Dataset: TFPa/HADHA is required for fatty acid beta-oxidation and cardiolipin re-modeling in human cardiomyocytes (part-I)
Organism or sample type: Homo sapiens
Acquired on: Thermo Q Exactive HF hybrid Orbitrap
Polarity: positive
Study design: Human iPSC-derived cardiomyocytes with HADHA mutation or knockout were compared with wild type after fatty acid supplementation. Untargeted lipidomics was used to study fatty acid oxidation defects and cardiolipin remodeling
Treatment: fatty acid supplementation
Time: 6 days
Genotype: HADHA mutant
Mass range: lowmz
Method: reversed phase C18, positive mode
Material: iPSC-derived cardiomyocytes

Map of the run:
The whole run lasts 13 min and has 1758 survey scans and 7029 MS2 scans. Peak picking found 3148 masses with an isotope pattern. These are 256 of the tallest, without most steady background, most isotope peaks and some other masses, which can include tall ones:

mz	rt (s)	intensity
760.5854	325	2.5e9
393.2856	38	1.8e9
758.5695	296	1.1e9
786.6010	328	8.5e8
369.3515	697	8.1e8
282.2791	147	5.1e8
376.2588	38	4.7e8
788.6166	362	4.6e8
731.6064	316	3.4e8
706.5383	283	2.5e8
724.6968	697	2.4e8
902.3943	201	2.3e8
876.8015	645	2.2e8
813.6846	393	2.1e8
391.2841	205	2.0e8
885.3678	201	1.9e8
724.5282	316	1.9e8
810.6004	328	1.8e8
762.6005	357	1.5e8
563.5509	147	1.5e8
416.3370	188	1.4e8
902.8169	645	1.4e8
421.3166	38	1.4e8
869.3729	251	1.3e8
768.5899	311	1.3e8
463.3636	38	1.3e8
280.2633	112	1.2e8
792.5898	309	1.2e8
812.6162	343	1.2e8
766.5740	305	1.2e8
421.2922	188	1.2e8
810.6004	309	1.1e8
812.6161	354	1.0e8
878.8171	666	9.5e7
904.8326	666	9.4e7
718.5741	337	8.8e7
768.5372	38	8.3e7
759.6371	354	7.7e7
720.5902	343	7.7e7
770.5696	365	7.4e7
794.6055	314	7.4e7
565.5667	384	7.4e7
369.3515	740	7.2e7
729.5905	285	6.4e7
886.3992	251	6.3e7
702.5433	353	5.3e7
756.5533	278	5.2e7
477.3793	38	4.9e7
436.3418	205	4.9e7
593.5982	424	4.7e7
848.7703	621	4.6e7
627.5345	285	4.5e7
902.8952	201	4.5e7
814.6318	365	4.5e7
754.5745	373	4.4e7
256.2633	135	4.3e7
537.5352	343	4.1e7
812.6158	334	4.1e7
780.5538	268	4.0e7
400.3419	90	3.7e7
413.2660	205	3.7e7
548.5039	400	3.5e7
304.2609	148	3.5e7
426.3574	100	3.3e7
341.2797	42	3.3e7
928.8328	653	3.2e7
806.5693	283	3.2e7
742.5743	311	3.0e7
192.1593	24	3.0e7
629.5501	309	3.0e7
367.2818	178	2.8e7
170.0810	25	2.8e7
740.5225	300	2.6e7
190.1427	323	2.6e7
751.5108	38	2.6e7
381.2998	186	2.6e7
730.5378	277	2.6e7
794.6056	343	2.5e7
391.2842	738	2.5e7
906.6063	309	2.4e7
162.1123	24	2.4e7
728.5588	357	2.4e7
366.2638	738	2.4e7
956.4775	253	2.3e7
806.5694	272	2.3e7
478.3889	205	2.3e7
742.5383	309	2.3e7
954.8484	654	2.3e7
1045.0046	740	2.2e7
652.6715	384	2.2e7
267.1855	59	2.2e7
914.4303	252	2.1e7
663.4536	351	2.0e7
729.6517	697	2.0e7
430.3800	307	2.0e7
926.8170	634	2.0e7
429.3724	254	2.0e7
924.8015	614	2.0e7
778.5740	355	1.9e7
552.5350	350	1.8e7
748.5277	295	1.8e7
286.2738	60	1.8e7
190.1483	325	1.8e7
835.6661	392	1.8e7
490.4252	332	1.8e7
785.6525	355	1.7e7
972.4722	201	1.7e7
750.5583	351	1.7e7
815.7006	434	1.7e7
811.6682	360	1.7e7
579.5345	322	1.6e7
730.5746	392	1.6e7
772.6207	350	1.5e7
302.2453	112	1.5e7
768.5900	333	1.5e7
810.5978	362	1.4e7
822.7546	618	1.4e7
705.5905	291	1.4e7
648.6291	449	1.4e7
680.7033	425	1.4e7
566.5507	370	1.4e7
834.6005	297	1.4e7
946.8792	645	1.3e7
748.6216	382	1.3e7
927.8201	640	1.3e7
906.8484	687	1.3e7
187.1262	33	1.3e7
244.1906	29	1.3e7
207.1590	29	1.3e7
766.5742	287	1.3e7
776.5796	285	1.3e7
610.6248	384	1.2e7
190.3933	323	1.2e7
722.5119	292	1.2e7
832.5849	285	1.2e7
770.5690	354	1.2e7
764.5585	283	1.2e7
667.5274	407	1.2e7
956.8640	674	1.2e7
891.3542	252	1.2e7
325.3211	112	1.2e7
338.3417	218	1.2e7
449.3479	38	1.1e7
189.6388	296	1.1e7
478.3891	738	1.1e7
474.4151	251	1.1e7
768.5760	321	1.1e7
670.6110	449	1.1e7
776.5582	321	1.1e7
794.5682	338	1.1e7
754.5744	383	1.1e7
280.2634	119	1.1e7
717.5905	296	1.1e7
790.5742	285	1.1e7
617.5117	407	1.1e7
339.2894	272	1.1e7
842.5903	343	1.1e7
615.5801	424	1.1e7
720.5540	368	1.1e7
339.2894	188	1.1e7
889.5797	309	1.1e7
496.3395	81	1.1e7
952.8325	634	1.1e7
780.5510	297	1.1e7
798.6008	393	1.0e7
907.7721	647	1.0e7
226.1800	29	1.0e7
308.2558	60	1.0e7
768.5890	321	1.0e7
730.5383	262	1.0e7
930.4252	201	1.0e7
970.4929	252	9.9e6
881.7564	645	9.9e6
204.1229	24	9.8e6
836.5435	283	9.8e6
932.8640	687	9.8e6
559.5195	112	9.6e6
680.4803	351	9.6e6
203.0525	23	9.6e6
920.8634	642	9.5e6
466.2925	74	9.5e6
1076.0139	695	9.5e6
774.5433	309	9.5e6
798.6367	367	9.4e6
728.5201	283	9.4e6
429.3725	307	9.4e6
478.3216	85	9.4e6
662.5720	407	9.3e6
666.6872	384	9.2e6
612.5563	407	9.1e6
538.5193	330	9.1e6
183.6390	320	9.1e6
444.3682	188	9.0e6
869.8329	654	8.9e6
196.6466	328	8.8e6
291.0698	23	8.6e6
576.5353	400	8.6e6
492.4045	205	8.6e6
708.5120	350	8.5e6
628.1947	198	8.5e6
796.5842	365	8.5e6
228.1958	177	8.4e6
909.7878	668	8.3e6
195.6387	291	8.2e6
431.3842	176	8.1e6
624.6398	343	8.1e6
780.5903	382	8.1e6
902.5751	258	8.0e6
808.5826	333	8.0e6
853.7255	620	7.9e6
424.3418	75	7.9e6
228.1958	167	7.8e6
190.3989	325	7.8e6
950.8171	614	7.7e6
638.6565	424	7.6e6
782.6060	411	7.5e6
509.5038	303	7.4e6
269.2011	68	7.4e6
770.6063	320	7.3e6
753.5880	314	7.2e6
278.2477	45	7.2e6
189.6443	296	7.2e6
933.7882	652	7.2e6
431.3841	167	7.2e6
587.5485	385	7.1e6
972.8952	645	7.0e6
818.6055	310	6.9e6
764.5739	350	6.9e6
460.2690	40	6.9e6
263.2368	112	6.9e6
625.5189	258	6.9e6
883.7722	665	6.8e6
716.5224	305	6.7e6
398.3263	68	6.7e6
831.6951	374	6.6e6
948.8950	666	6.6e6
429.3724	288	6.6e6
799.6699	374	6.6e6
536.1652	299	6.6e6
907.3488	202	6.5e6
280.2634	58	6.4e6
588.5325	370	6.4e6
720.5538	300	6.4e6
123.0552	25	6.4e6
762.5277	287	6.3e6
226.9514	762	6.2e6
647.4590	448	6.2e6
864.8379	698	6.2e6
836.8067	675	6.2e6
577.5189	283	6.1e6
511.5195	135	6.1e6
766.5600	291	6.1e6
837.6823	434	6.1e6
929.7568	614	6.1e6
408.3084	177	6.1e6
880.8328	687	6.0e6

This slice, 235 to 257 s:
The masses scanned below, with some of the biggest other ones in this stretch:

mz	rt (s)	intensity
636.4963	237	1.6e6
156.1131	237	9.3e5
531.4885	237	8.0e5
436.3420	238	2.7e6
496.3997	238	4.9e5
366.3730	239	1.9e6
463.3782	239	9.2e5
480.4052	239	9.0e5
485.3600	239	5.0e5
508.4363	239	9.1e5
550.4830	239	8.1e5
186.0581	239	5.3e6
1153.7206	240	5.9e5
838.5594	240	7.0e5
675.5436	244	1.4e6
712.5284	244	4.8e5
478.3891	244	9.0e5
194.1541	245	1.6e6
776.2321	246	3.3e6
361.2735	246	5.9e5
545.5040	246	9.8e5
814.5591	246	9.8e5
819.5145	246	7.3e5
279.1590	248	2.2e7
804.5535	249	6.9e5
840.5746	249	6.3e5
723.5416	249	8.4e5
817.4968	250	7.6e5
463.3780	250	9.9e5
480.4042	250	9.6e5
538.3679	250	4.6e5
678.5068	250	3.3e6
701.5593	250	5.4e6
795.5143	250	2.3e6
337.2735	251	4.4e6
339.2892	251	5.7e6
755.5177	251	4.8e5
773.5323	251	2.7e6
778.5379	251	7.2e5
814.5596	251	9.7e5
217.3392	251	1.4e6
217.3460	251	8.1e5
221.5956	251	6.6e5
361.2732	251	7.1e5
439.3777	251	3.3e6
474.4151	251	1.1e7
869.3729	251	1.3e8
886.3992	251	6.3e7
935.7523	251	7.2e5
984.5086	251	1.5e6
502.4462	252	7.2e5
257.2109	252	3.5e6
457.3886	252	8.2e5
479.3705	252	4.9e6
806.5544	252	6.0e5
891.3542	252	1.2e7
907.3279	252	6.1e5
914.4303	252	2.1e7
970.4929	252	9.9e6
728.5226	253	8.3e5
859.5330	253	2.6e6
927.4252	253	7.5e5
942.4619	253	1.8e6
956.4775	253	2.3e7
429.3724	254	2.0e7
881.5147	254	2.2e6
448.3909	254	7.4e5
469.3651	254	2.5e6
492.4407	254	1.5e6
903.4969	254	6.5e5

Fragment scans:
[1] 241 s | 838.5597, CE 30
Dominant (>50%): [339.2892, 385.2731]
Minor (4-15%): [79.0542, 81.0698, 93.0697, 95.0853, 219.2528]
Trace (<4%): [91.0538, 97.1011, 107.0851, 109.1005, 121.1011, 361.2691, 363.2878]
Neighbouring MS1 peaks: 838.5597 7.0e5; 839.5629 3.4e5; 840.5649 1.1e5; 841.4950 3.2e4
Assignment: Composition C46H81NO10P+; not identified further.
Peak assignments:
  m/z 79.0542 C6H7+
  m/z 81.0698 C6H9+
  m/z 93.0697 C7H9+
  m/z 95.0853 C7H11+
  m/z 339.2892 C21H39O3+
  m/z 385.2731 C25H37O3+

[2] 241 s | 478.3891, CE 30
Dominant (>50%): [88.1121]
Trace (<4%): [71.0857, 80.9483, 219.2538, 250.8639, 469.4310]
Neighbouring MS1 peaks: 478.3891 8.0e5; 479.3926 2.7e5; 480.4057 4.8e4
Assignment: Best ion formula, uncertain: C29H52NO4+.
Peak assignments:
  m/z 88.1121 C5H14N+

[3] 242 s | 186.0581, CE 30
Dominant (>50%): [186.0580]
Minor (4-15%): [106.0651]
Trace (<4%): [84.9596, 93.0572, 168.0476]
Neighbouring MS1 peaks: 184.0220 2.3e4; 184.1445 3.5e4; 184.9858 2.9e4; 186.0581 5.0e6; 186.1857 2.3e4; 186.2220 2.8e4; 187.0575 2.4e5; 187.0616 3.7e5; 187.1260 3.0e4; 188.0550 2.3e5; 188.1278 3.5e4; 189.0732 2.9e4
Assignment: Best ion formula, uncertain: C8H12NO2S+. This spectrum alone may not be enough to confirm it.
Peak assignments:
  m/z 93.0572 C6H7N+•
  m/z 106.0651 C7H8N+
  m/z 168.0476 C8H10NOS+
  m/z 186.0580 C8H12NO2S+ (precursor)

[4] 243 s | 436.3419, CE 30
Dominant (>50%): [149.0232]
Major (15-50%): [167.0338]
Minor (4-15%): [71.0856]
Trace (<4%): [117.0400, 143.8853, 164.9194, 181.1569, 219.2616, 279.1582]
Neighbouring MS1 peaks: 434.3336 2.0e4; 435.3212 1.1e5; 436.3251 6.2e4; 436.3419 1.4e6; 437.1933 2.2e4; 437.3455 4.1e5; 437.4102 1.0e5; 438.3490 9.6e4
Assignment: C26H46NO4+; most likely C26H42O4 as [M+NH4]+. No structure assigned. Class: Benzene and substituted derivatives.
Peak assignments:
  m/z 71.0856 C5H11+
  m/z 149.0232 C8H5O3+
  m/z 167.0338 C8H7O4+
Possible structures for C26H42O4 [M+NH4]+ (probability):
  Dinonyl phthalate, CCCCCCCCCOC(=O)c1ccccc1C(=O)OCCCCCCCCC, p=0.11
  Octyl decyl phthalate, CCCCCCCCCCOC(=O)c1ccccc1C(=O)OCCCCCCCC, p=0.05
  1-O-heptyl 2-O-undecyl benzene-1,2-dicarboxylate, CCCCCCCCCCCOC(=O)c1ccccc1C(=O)OCCCCCCC, p=0.04
  bis(2-ethylheptyl) benzene-1,2-dicarboxylate, CCCCCC(CC)COC(=O)c1ccccc1C(=O)OCC(CC)CCCCC, p=0.03
  something else, p=0.77

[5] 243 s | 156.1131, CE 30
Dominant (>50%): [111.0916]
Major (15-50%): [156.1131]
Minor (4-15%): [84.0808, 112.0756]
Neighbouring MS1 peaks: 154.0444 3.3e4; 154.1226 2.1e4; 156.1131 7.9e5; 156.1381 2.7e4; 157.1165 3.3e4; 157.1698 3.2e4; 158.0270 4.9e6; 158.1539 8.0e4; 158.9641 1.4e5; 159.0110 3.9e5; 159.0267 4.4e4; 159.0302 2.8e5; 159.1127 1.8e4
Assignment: C7H14N3O+; most likely C7H13N3O as [M+H]+. No structure assigned. Class: Carboxylic acids and derivatives.
Peak assignments:
  m/z 84.0808 C5H10N+
  m/z 111.0916 C6H11N2+
  m/z 112.0756 C6H10NO+
  m/z 156.1131 C7H14N3O+ (precursor)

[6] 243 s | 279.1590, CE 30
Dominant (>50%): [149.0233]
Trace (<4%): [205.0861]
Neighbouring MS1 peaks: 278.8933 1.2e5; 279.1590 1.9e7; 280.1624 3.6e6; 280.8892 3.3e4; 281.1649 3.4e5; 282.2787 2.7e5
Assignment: Tentatively Dibutyl phthalate, CCCCOC(=O)c1ccccc1C(=O)OCCCC or a related isomer (C16H22O4, [M+H]+).
Peak assignments:
  m/z 149.0233 C8H5O3+
Possible structures for C16H22O4 [M+H]+ (probability):
  Dibutyl phthalate, CCCCOC(=O)c1ccccc1C(=O)OCCCC, p=0.44
  Diisobutyl phthalate, CC(C)COC(=O)c1ccccc1C(=O)OCC(C)C, p=0.07
  Octyl hydrogen phthalate, CCCCCCCCOC(=O)c1ccccc1C(=O)O, p=0.05
  something else, p=0.44

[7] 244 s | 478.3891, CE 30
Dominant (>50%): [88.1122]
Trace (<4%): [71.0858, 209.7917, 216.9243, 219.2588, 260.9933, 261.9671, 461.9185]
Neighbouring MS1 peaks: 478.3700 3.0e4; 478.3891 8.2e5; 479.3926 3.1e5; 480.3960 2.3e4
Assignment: Best ion formula, uncertain: C29H52NO4+. Class: Steroids and steroid derivatives.
Peak assignments:
  m/z 88.1122 C5H14N+

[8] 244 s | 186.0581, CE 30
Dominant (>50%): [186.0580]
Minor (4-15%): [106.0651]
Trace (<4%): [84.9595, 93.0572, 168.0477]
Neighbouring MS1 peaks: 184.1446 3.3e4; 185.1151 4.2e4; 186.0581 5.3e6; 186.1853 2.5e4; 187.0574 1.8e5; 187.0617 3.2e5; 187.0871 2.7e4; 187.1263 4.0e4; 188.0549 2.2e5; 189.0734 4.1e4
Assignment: Best ion formula, uncertain: C8H12NO2S+. This spectrum alone may not be enough to confirm it.
Peak assignments:
  m/z 93.0572 C6H7N+•
  m/z 106.0651 C7H8N+
  m/z 168.0477 C8H10NOS+
  m/z 186.0580 C8H12NO2S+ (precursor)

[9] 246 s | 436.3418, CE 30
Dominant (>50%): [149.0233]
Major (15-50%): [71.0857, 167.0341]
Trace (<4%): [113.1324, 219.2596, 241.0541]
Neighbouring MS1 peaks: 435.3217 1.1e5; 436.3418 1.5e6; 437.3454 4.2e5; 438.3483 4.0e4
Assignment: C26H46NO4+; most likely C26H42O4 as [M+NH4]+. No structure assigned.
Peak assignments:
  m/z 71.0857 C5H11+
  m/z 149.0233 C8H5O3+
  m/z 167.0341 C8H7O4+
Possible structures for C26H42O4 [M+NH4]+ (probability):
  Dinonyl phthalate, CCCCCCCCCOC(=O)c1ccccc1C(=O)OCCCCCCCCC, p=0.11
  Octyl decyl phthalate, CCCCCCCCCCOC(=O)c1ccccc1C(=O)OCCCCCCCC, p=0.05
  1-O-heptyl 2-O-undecyl benzene-1,2-dicarboxylate, CCCCCCCCCCCOC(=O)c1ccccc1C(=O)OCCCCCCC, p=0.04
  bis(2-ethylheptyl) benzene-1,2-dicarboxylate, CCCCCC(CC)COC(=O)c1ccccc1C(=O)OCC(CC)CCCCC, p=0.03
  something else, p=0.77

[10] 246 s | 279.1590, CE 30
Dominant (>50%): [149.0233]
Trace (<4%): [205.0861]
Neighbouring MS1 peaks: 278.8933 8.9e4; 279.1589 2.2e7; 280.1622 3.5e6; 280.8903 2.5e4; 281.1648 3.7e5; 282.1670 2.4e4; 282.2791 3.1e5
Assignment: Tentatively Dibutyl phthalate, CCCCOC(=O)c1ccccc1C(=O)OCCCC or a related isomer (C16H22O4, [M+H]+).
Peak assignments:
  m/z 149.0233 C8H5O3+
Possible structures for C16H22O4 [M+H]+ (probability):
  Dibutyl phthalate, CCCCOC(=O)c1ccccc1C(=O)OCCCC, p=0.44
  Diisobutyl phthalate, CC(C)COC(=O)c1ccccc1C(=O)OCC(C)C, p=0.06
  Octyl hydrogen phthalate, CCCCCCCCOC(=O)c1ccccc1C(=O)O, p=0.05
  something else, p=0.45

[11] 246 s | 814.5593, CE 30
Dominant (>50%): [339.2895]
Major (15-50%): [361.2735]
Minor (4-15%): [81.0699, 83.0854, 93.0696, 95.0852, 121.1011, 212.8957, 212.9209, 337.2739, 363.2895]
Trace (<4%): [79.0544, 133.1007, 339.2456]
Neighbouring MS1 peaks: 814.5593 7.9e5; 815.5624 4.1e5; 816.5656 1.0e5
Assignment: Best ion formula, uncertain: C44H81NO10P+.
Peak assignments:
  m/z 81.0699 C6H9+
  m/z 83.0854 C6H11+
  m/z 93.0696 C7H9+
  m/z 95.0852 C7H11+
  m/z 121.1011 C9H13+
  m/z 337.2739 C21H37O3+
  m/z 339.2895 C21H39O3+
  m/z 361.2735 C23H37O3+
  m/z 363.2895 C23H39O3+

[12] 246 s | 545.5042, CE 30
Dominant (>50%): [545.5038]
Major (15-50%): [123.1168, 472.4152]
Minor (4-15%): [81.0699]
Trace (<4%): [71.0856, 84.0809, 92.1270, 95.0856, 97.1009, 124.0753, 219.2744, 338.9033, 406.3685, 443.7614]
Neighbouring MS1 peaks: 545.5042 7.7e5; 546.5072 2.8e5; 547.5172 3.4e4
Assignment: C35H65N2O2+; most likely C35H64N2O2 as [M+H]+. No structure assigned.
Peak assignments:
  m/z 81.0699 C6H9+
  m/z 84.0809 C5H10N+
  m/z 95.0856 C7H11+
  m/z 123.1168 C9H15+
  m/z 472.4152 C31H54NO2+
  m/z 545.5038 C35H65N2O2+ (precursor)
Possible structures for C35H64N2O2 [M+H]+ (probability):
  CCCCCCCCCCCCCCCCCCCCC=CC1CC(=O)N(C2CC(C)(C)NC(C)(C)C2)C1=O (in silico), p=0.20
  something else, p=0.80

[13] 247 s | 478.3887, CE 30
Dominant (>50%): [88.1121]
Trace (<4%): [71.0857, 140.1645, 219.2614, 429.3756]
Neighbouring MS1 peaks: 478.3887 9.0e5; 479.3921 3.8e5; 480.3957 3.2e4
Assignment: Best ion formula, uncertain: C29H52NO4+. Class: Steroids and steroid derivatives.
Peak assignments:
  m/z 88.1121 C5H14N+

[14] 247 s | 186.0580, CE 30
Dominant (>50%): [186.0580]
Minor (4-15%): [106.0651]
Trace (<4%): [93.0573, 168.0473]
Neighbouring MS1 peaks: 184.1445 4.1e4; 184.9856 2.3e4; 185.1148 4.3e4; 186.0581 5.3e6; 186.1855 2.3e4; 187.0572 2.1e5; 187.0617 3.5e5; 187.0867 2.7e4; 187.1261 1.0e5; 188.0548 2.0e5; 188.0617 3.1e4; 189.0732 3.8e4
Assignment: Best ion formula, uncertain: C8H12NO2S+. This spectrum alone may not be enough to confirm it.
Peak assignments:
  m/z 93.0573 C6H7N+•
  m/z 106.0651 C7H8N+
  m/z 168.0473 C8H10NOS+
  m/z 186.0580 C8H12NO2S+ (precursor)

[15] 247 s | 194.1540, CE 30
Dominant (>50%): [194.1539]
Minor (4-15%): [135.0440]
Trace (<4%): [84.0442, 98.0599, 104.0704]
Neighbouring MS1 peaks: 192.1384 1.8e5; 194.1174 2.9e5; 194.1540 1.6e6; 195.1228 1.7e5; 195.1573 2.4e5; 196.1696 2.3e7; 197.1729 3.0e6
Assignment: Best ion formula, uncertain: C12H20NO+. This spectrum alone may not be enough to confirm it.

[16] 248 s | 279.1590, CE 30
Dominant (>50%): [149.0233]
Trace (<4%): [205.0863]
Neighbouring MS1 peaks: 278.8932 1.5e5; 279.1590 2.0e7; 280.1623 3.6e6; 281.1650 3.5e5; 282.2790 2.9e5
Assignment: Tentatively Dibutyl phthalate, CCCCOC(=O)c1ccccc1C(=O)OCCCC or a related isomer (C16H22O4, [M+H]+).
Peak assignments:
  m/z 149.0233 C8H5O3+
Possible structures for C16H22O4 [M+H]+ (probability):
  Dibutyl phthalate, CCCCOC(=O)c1ccccc1C(=O)OCCCC, p=0.44
  Diisobutyl phthalate, CC(C)COC(=O)c1ccccc1C(=O)OCC(C)C, p=0.07
  Octyl hydrogen phthalate, CCCCCCCCOC(=O)c1ccccc1C(=O)O, p=0.05
  something else, p=0.44

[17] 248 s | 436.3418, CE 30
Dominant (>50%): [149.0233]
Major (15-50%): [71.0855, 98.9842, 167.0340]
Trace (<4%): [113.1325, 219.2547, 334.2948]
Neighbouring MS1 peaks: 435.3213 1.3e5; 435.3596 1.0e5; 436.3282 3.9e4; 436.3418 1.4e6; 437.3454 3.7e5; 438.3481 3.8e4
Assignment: C26H46NO4+; most likely C26H42O4 as [M+NH4]+. No structure assigned.
Peak assignments:
  m/z 71.0855 C5H11+
  m/z 149.0233 C8H5O3+
  m/z 167.0340 C8H7O4+
Possible structures for C26H42O4 [M+NH4]+ (probability):
  Dinonyl phthalate, CCCCCCCCCOC(=O)c1ccccc1C(=O)OCCCCCCCCC, p=0.11
  Octyl decyl phthalate, CCCCCCCCCCOC(=O)c1ccccc1C(=O)OCCCCCCCC, p=0.05
  1-O-heptyl 2-O-undecyl benzene-1,2-dicarboxylate, CCCCCCCCCCCOC(=O)c1ccccc1C(=O)OCCCCCCC, p=0.04
  bis(2-ethylheptyl) benzene-1,2-dicarboxylate, CCCCCC(CC)COC(=O)c1ccccc1C(=O)OCC(CC)CCCCC, p=0.03
  something else, p=0.77

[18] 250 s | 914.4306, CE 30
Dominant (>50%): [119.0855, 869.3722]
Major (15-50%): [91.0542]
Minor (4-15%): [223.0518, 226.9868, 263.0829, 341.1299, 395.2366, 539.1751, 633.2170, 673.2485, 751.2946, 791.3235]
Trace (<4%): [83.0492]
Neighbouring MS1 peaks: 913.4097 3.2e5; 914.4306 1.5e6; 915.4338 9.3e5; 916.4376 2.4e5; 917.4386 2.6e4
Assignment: Mass differences fit C2H7N to 869.3722. By mass alone: 119.0855 C9H11+, 91.0542 C7H7+. Commonly read as 91.0542 (benzyl or tropylium), though other structures fit.

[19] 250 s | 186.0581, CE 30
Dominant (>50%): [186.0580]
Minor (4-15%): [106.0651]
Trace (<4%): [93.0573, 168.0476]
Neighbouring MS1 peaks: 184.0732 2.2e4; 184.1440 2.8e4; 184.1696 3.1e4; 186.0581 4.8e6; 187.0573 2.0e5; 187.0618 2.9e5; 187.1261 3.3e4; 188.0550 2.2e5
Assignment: Best ion formula, uncertain: C8H12NO2S+. This spectrum alone may not be enough to confirm it.
Peak assignments:
  m/z 93.0573 C6H7N+•
  m/z 106.0651 C7H8N+
  m/z 168.0476 C8H10NOS+
  m/z 186.0580 C8H12NO2S+ (precursor)

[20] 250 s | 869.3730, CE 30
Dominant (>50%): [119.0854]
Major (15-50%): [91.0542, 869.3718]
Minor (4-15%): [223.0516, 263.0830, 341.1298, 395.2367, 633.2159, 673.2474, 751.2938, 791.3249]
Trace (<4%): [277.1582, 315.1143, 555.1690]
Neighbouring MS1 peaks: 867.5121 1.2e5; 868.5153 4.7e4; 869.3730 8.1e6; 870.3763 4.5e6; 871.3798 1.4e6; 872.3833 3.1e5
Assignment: C53H59O7P2+; most likely C53H58O7P2 as [M+H]+. No structure assigned.
Peak assignments:
  m/z 91.0542 C7H7+
  m/z 119.0854 C9H11+
  m/z 223.0516 C11H12O3P+
  m/z 263.0830 C14H16O3P+
  m/z 341.1298 C20H22O3P+
  m/z 395.2367 C29H31O+
  m/z 633.2159 C35H39O7P2+
  m/z 673.2474 C38H43O7P2+
  m/z 751.2938 C44H49O7P2+
  m/z 791.3249 C47H53O7P2+
  m/z 869.3718 C53H59O7P2+ (precursor)
Possible structures for C53H58O7P2 [M+H]+ (probability):
  CC(C)(c1ccccc1)c1ccc(OP2OCC3(CO2)COP(=O)(Oc2ccc(C(C)(C)c4ccccc4)cc2C(C)(C)c2ccccc2)OC3)c(C(C)(C)c2ccccc2)c1 (in silico), p=0.15
  something else, p=0.85

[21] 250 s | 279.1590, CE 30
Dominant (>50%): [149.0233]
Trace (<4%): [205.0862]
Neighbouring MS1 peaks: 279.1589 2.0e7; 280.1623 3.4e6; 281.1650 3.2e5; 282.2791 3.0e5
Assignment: Tentatively Dibutyl phthalate, CCCCOC(=O)c1ccccc1C(=O)OCCCC or a related isomer (C16H22O4, [M+H]+).
Peak assignments:
  m/z 149.0233 C8H5O3+
Possible structures for C16H22O4 [M+H]+ (probability):
  Dibutyl phthalate, CCCCOC(=O)c1ccccc1C(=O)OCCCC, p=0.44
  Diisobutyl phthalate, CC(C)COC(=O)c1ccccc1C(=O)OCC(C)C, p=0.06
  Octyl hydrogen phthalate, CCCCCCCCOC(=O)c1ccccc1C(=O)O, p=0.05
  something else, p=0.45

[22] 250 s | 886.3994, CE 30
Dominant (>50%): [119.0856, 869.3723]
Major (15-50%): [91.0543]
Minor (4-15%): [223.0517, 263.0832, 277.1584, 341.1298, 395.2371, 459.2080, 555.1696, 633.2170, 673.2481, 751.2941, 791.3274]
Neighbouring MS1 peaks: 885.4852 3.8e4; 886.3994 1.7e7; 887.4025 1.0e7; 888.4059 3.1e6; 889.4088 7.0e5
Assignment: Elutes with scan 20, and together they fit one molecule, C53H58O7P2, as [M+H]+ there and [M+NH4]+ here. That would make the ion C53H62NO7P2+.
Peak assignments:
  m/z 91.0543 C7H7+
  m/z 119.0856 C9H11+
  m/z 223.0517 C11H12O3P+
  m/z 263.0832 C14H16O3P+
  m/z 277.1584 C20H21O+
  m/z 341.1298 C20H22O3P+
  m/z 395.2371 C29H31O+
  m/z 459.2080 C29H32O3P+
  m/z 555.1696 C29H33O7P2+
  m/z 673.2481 C38H43O7P2+
  m/z 751.2941 C44H49O7P2+
  m/z 791.3274 C47H53O7P2+
  m/z 869.3723 C53H59O7P2+
Possible structures for C53H58O7P2 [M+NH4]+ (probability):
  CC(C)(c1ccccc1)c1ccc(OP2OCC3(CO2)COP(=O)(Oc2ccc(C(C)(C)c4ccccc4)cc2C(C)(C)c2ccccc2)OC3)c(C(C)(C)c2ccccc2)c1 (in silico), p=0.12
  CC(C)(c1ccccc1)c1ccc(OP2(=O)OCC3(CO2)COP(=O)(c2ccc(C(C)(C)c4ccccc4)cc2C(C)(C)c2ccccc2)OC3)c(C(C)(C)c2ccccc2)c1 (in silico), p=0.05
  something else, p=0.83

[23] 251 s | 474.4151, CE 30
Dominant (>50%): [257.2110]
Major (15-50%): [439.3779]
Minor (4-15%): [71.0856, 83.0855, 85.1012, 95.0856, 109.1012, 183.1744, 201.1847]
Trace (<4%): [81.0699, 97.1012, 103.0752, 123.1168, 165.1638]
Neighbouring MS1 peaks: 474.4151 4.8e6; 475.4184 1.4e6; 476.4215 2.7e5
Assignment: The fragments point to diacylglycerol: DG 12:0_12:0, C27H52O5, [M+NH4]+.
Peak assignments:
  m/z 71.0856 C5H11+
  m/z 83.0855 C6H11+
  m/z 85.1012 C6H13+
  m/z 95.0856 C7H11+
  m/z 109.1012 C8H13+
  m/z 183.1744 C12H23O+
  m/z 201.1847 C12H25O2+
  m/z 257.2110 C15H29O3+
  m/z 439.3779 C27H51O4+

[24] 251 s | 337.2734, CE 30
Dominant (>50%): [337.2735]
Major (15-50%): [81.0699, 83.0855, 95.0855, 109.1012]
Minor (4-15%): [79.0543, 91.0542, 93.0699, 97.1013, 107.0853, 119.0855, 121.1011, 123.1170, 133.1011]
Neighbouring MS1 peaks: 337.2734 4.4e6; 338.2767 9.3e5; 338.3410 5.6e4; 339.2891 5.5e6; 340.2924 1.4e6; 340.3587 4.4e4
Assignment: Composition C21H37O3+; not identified further.
Peak assignments:
  m/z 79.0543 C6H7+
  m/z 81.0699 C6H9+
  m/z 83.0855 C6H11+
  m/z 91.0542 C7H7+
  m/z 93.0699 C7H9+
  m/z 95.0855 C7H11+
  m/z 97.1013 C7H13+
  m/z 107.0853 C8H11+
  m/z 109.1012 C8H13+
  m/z 119.0855 C9H11+
  m/z 121.1011 C9H13+
  m/z 123.1170 C9H15+
  m/z 133.1011 C10H13+
  m/z 337.2735 C21H37O3+ (precursor)

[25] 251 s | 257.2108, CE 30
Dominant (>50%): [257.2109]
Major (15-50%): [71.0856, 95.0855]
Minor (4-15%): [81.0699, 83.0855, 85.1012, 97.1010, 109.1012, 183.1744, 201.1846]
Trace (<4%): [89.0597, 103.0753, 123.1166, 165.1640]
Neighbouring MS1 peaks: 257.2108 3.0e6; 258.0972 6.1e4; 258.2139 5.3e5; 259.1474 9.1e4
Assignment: Comes out with scan 23, which has this ion among its fragments, so it may be a piece formed before the scan. Without that clue: Composition C15H29O3+; not identified further.
Peak assignments:
  m/z 71.0856 C5H11+
  m/z 81.0699 C6H9+
  m/z 83.0855 C6H11+
  m/z 85.1012 C6H13+
  m/z 95.0855 C7H11+
  m/z 97.1010 C7H13+
  m/z 103.0753 C5H11O2+
  m/z 109.1012 C8H13+
  m/z 123.1166 C9H15+
  m/z 165.1640 C12H21+
  m/z 183.1744 C12H23O+
  m/z 201.1846 C12H25O2+
  m/z 257.2109 C15H29O3+ (precursor)

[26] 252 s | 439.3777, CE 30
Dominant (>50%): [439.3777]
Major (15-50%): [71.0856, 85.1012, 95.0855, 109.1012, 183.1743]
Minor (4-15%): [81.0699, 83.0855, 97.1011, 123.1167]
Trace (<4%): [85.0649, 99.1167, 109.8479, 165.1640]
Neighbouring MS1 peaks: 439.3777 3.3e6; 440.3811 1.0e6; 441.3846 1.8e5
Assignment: Comes out with scan 23, and the two masses fit one molecule, C27H52O5, as [M+NH4]+ there and [M+H-H2O]+ here. So this ion is probably C27H51O4+.
Peak assignments:
  m/z 71.0856 C5H11+
  m/z 81.0699 C6H9+
  m/z 83.0855 C6H11+
  m/z 85.1012 C6H13+
  m/z 95.0855 C7H11+
  m/z 97.1011 C7H13+
  m/z 109.1012 C8H13+
  m/z 123.1167 C9H15+
  m/z 165.1640 C12H21+
  m/z 183.1743 C12H23O+
  m/z 439.3777 C27H51O4+ (precursor)

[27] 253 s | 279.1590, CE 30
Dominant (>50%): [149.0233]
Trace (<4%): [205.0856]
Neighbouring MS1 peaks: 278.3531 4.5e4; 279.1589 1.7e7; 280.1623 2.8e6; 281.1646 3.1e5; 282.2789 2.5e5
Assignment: Tentatively Dibutyl phthalate, CCCCOC(=O)c1ccccc1C(=O)OCCCC or a related isomer (C16H22O4, [M+H]+).
Peak assignments:
  m/z 149.0233 C8H5O3+
Possible structures for C16H22O4 [M+H]+ (probability):
  Dibutyl phthalate, CCCCOC(=O)c1ccccc1C(=O)OCCCC, p=0.44
  Diisobutyl phthalate, CC(C)COC(=O)c1ccccc1C(=O)OCC(C)C, p=0.06
  Octyl hydrogen phthalate, CCCCCCCCOC(=O)c1ccccc1C(=O)O, p=0.05
  something else, p=0.45

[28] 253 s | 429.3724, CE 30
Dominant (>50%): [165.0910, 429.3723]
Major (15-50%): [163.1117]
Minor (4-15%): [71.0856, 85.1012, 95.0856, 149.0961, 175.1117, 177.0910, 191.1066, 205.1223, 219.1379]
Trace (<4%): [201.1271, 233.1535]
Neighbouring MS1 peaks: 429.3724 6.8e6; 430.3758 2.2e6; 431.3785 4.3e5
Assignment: Composition C29H49O2+; not identified further.
Peak assignments:
  m/z 71.0856 C5H11+
  m/z 85.1012 C6H13+
  m/z 95.0856 C7H11+
  m/z 149.0961 C10H13O+
  m/z 163.1117 C11H15O+
  m/z 165.0910 C10H13O2+
  m/z 175.1117 C12H15O+
  m/z 177.0910 C11H13O2+
  m/z 191.1066 C12H15O2+
  m/z 205.1223 C13H17O2+
  m/z 219.1379 C14H19O2+
  m/z 429.3723 C29H49O2+ (precursor)

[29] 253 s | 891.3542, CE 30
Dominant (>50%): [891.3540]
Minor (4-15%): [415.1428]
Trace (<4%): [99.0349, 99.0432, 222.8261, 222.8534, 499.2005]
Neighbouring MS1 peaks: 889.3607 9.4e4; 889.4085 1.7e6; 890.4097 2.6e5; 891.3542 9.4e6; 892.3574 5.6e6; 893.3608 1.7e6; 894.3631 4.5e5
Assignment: Elutes with scan 20, and the two masses fit one molecule, C53H58O7P2, as [M+H]+ there and [M+Na]+ here. So this ion is probably C53H58NaO7P2+.
Peak assignments:
  m/z 99.0432 C5H7O2+
  m/z 891.3540 C53H58NaO7P2+ (precursor)

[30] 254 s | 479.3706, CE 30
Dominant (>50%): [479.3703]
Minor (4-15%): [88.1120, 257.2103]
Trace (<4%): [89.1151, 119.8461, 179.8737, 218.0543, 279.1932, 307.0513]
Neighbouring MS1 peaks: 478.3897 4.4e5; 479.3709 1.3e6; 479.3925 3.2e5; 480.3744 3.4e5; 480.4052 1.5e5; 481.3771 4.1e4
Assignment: Appears at about the same time as scan 23, and together they fit one molecule, C27H52O5, as [M+NH4]+ there and [M+Na]+ here. That would make the ion C27H52NaO5+.

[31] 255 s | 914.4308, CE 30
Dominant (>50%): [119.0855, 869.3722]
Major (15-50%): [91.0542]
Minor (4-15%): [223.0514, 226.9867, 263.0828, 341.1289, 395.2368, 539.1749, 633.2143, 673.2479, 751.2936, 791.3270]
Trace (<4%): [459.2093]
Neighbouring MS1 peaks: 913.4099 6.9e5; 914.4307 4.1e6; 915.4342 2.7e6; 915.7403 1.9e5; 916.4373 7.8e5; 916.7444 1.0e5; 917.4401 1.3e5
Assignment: Mass differences fit C2H7N to 869.3722. By mass alone: 119.0855 C9H11+, 91.0542 C7H7+. Commonly read as 91.0542 (benzyl or tropylium), though other structures fit.

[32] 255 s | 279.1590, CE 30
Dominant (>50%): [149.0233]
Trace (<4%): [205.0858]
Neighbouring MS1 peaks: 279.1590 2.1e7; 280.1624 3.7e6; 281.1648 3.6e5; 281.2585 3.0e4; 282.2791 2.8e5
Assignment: Tentatively Dibutyl phthalate, CCCCOC(=O)c1ccccc1C(=O)OCCCC or a related isomer (C16H22O4, [M+H]+).
Peak assignments:
  m/z 149.0233 C8H5O3+
Possible structures for C16H22O4 [M+H]+ (probability):
  Dibutyl phthalate, CCCCOC(=O)c1ccccc1C(=O)OCCCC, p=0.44
  Diisobutyl phthalate, CC(C)COC(=O)c1ccccc1C(=O)OCC(C)C, p=0.06
  Octyl hydrogen phthalate, CCCCCCCCOC(=O)c1ccccc1C(=O)O, p=0.05
  something else, p=0.45

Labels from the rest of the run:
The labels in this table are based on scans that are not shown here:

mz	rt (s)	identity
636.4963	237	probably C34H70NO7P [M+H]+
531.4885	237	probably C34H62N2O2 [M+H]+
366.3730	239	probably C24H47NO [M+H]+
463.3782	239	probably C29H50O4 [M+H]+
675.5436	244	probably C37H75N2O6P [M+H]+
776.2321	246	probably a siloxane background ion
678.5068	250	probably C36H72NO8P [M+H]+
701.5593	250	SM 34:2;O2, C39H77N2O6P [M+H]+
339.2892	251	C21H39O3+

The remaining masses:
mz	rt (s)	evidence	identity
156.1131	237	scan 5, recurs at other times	probably C7H13N3O [M+H]+ (perhaps background, or a peak's tail)
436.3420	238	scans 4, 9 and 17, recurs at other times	probably C26H42O4 [M+NH4]+ (perhaps background, or a peak's tail)
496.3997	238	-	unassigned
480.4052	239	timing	probably [M+NH4]+ of the molecule that gives 463.3782 (C29H50O4)
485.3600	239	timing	probably [M+Na]+ of the molecule that gives 463.3782 (C29H50O4)
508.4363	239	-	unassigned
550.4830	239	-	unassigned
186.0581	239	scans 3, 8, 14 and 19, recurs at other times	tentatively C8H12NO2S+ (perhaps background, or a peak's tail)
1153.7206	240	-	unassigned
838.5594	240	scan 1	C46H81NO10P+
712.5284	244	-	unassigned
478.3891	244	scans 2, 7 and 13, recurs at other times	tentatively C29H52NO4+ (perhaps background, or a peak's tail)
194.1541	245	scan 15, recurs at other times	tentatively C12H20NO+ (perhaps background, or a peak's tail)
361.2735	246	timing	probably an in-source fragment of the molecule that gives 814.5591 (tentatively C44H81NO10P+)
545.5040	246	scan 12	probably C35H64N2O2 [M+H]+
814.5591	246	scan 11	tentatively C44H81NO10P+
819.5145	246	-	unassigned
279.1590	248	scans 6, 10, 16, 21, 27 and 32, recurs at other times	tentatively Dibutyl phthalate or an isomer, C16H22O4 [M+H]+, usually a lab contaminant (perhaps background, or a peak's tail)
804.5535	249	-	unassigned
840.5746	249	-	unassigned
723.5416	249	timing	probably [M+Na]+ of the molecule that gives 701.5593 (SM 34:2;O2)
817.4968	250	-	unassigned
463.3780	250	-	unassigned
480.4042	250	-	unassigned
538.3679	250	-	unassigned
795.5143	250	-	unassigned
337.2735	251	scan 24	C21H37O3+
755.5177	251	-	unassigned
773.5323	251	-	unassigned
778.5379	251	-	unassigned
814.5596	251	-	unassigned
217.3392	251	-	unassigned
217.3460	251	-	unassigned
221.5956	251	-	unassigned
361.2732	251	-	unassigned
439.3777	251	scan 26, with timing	probably [M+H-H2O]+ of the molecule that gives 474.4151 (DG 12:0_12:0)
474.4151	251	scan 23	DG 12:0_12:0, C27H52O5 [M+NH4]+
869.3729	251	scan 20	probably C53H58O7P2 [M+H]+
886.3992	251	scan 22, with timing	probably [M+NH4]+ of the molecule that gives 869.3729 (C53H58O7P2)
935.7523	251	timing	probably [2M+Na]+ of the molecule that gives 474.4151 (DG 12:0_12:0)
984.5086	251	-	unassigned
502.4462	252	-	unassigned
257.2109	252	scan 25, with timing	C15H29O3+, probably an in-source fragment of the molecule that gives 474.4151 (DG 12:0_12:0)
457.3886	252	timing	probably [M+H]+ of the molecule that gives 474.4151 (DG 12:0_12:0)
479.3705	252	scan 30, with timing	probably [M+Na]+ of the molecule that gives 474.4151 (DG 12:0_12:0)
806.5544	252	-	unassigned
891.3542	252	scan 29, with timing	probably [M+Na]+ of the molecule that gives 869.3729 (C53H58O7P2)
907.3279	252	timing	probably [M+K]+ of the molecule that gives 869.3729 (C53H58O7P2)
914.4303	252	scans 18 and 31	unassigned
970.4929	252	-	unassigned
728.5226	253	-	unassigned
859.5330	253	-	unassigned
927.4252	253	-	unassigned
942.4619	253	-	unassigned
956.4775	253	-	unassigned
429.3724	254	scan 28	C29H49O2+
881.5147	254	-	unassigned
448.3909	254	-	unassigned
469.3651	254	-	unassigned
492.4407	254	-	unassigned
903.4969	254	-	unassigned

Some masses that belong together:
- At 239 s, 3 masses probably come from one molecule, C29H50O4: 463.3782 [M+H]+, 485.3600 [M+Na]+ and 480.4052 [M+NH4]+.
- At 250 s, 2 masses probably come from one molecule, SM 34:2;O2 (C39H77N2O6P): 701.5593 [M+H]+ and 723.5416 [M+Na]+.
- At 251 s, 6 masses probably come from one molecule, DG 12:0_12:0 (C27H52O5): 474.4151 [M+NH4]+, 457.3886 [M+H]+, 479.3705 [M+Na]+, 439.3777 [M+H-H2O]+, 935.7523 [2M+Na]+ and 257.2109 fragment.
- At 251 s, 4 masses probably come from one molecule, C53H58O7P2: 869.3729 [M+H]+, 891.3542 [M+Na]+, 886.3992 [M+NH4]+ and 907.3279 [M+K]+.